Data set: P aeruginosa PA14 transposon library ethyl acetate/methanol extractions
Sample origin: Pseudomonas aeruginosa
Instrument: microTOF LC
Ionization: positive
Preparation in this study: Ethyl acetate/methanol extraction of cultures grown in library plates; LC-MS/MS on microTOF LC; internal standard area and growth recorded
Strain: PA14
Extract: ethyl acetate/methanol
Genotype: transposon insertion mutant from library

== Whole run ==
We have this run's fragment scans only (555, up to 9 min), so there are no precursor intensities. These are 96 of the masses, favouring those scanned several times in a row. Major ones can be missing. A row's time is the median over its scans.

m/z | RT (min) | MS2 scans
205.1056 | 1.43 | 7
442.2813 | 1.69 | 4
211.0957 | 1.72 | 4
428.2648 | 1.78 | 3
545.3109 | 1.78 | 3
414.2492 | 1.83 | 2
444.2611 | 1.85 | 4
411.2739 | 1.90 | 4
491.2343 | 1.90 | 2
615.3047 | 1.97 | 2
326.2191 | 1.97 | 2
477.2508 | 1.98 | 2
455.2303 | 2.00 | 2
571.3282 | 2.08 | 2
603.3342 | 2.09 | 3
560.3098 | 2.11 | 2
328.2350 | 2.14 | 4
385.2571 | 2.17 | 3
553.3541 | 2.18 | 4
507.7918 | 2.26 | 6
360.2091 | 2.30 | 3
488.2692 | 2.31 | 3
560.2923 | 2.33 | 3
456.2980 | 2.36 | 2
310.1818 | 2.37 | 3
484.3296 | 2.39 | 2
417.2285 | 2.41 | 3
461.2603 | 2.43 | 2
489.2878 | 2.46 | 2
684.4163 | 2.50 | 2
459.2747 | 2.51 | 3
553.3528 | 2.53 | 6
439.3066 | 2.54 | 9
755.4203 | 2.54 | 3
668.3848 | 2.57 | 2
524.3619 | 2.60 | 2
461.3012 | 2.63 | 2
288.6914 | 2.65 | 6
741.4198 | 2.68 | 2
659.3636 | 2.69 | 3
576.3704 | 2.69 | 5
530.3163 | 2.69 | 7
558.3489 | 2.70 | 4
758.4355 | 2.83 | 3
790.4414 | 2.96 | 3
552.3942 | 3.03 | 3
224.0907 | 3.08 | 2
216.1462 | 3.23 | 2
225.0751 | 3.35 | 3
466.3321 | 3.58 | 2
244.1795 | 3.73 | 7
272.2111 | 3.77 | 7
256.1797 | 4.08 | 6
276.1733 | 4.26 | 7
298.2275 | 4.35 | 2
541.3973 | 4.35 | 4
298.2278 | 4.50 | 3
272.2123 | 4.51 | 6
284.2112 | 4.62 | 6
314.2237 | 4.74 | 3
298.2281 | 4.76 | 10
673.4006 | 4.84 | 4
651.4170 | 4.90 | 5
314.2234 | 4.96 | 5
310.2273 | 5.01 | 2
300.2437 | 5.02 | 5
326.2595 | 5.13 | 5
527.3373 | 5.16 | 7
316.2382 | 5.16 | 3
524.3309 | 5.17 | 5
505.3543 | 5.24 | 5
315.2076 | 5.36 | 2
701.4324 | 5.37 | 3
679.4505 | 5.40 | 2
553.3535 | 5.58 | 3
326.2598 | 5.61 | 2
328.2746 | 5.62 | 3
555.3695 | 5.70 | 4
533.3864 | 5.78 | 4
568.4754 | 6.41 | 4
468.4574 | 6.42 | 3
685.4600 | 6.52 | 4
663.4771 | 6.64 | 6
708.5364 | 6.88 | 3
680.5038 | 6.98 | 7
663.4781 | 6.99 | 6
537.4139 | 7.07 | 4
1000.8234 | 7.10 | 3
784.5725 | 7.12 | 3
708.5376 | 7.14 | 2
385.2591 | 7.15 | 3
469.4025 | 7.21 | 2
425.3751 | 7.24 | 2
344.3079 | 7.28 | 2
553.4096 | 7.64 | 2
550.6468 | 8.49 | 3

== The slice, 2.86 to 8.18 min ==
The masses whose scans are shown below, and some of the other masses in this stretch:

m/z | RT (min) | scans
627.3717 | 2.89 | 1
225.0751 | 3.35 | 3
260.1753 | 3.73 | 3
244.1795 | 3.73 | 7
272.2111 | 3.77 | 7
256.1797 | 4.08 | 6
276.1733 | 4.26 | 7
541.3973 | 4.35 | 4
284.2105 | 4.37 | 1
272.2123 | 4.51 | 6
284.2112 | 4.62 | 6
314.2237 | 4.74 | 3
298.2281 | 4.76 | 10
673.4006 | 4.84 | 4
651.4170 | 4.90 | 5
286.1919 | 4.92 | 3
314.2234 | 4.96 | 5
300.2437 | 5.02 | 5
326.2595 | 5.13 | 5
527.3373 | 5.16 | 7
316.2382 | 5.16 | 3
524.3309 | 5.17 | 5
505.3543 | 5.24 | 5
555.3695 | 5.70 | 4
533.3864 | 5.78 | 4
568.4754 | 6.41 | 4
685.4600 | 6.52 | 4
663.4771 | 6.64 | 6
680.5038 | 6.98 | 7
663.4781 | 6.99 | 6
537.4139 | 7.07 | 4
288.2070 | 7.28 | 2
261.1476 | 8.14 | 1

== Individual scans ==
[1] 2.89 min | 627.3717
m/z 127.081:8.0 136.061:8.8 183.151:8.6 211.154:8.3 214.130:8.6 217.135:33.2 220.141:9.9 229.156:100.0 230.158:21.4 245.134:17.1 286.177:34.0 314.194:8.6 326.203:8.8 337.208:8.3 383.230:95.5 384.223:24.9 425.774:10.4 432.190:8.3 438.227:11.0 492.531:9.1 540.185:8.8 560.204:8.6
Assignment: Tentative composition C29H51N6O9+. This spectrum alone may not be enough to confirm it. Estimated probability 0.56.
Possible structures for C29H50N6O9 [M+H]+ (probability): CCC(C)C(NC(=O)C1CCCN1C(=O)C(N)C(C)C)C(=O)NC(C(=O)N1CCCC1C(=O)NC(C(=O)O)C(C)O)C(C)O: 16%; other: 84%

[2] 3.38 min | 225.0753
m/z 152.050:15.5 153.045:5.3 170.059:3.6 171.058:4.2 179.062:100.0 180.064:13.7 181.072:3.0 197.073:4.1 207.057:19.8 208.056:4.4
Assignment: Tentative composition C12H9N4O+.

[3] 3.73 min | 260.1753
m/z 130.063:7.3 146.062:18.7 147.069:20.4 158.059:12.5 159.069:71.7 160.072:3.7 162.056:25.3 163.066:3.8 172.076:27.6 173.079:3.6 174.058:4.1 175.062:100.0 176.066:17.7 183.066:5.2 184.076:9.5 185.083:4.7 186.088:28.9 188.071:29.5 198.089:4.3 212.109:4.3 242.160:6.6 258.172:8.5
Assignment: Likely calcium adduct ion: CaC15H26N+. Estimated probability 0.82.

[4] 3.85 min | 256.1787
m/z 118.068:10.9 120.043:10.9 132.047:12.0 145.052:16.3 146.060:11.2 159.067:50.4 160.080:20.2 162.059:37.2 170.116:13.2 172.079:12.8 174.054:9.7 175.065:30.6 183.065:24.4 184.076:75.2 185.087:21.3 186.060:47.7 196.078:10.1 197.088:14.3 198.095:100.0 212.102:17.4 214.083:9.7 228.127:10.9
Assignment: Likely magnesium adduct ion: MgC13H25N2Na+. Estimated probability 0.52.

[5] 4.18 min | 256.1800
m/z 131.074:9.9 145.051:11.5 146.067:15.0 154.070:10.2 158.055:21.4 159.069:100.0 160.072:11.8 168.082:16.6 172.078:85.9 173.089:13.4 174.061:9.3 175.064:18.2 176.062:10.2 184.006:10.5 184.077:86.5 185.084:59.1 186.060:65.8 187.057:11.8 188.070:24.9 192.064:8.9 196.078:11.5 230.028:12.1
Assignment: Likely calcium adduct ion: CaC12H28N2O+. A better scan would help confirm this. Estimated probability 0.64.

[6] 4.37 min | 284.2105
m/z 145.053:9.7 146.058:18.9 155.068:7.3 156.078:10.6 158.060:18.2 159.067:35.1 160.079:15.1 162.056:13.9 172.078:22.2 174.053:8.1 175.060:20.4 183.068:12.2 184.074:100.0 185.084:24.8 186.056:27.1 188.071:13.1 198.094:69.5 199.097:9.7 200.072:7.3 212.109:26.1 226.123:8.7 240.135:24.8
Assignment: Likely calcium adduct ion: CaC14H32N2O+. Estimated probability 0.91.

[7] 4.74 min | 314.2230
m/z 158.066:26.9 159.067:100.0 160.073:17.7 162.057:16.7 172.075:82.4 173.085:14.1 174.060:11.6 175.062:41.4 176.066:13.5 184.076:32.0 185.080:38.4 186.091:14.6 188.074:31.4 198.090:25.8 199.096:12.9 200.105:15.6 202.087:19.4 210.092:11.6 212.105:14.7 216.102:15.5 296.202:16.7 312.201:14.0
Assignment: Likely calcium adduct ion: CaC17H33NNa+. Estimated probability 0.66.

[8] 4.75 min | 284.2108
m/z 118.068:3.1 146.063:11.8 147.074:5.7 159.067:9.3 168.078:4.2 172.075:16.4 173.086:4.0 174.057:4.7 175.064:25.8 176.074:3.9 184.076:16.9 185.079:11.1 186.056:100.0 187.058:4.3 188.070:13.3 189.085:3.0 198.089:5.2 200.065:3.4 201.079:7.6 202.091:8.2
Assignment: Likely calcium adduct ion: CaC14H32N2O+. A better scan would help confirm this. Estimated probability 0.83.

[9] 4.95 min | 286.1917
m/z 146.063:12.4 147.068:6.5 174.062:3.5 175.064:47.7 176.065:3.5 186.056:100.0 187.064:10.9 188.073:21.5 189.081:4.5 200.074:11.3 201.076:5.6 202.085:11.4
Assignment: Likely calcium adduct ion: CaC17H28N+. Estimated probability 0.81.

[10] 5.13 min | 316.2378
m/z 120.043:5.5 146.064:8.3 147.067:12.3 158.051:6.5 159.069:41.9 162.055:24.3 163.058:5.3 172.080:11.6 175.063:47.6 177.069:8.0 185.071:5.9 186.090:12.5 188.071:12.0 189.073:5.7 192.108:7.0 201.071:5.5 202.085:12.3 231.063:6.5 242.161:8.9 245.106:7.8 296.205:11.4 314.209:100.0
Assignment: Likely magnesium adduct ion: MgC16H33N2ONa+. Estimated probability 0.55.

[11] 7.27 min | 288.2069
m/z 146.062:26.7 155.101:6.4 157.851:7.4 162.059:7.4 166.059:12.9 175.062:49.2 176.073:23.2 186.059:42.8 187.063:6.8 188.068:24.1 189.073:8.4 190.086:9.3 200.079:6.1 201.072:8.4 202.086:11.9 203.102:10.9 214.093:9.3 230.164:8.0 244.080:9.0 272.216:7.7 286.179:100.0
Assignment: Likely calcium adduct ion: CaC17H30N+. Estimated probability 0.56.

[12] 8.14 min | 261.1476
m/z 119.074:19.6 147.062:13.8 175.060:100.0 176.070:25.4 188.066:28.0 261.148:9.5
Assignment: Tentative composition C16H21O3+.

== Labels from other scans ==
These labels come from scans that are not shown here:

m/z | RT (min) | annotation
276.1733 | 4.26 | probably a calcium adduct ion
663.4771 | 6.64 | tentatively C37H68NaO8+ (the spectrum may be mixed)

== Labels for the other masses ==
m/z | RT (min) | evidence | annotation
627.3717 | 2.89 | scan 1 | tentatively C29H51N6O9+
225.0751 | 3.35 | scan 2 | tentatively C12H9N4O+
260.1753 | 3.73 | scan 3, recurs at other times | probably a calcium adduct ion (perhaps background, or a peak's tail)
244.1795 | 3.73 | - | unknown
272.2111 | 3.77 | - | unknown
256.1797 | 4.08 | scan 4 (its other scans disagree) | probably a magnesium adduct ion
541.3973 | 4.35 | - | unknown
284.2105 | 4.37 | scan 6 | probably a calcium adduct ion
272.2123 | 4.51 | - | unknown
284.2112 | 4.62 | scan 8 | probably a calcium adduct ion
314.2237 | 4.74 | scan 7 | probably a calcium adduct ion
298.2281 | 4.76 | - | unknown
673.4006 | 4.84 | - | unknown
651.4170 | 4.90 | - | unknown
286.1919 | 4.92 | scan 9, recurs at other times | probably a calcium adduct ion (perhaps background, or a peak's tail)
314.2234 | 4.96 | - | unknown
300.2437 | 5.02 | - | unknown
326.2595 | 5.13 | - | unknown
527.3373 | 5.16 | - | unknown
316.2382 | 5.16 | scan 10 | probably a magnesium adduct ion
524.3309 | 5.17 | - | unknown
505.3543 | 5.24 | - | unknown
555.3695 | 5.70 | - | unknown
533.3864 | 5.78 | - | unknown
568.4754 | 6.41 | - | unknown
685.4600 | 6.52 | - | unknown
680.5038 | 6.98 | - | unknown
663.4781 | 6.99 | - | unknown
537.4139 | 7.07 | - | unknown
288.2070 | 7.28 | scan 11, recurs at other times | probably a calcium adduct ion (perhaps background, or a peak's tail)
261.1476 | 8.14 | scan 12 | tentatively C16H21O3+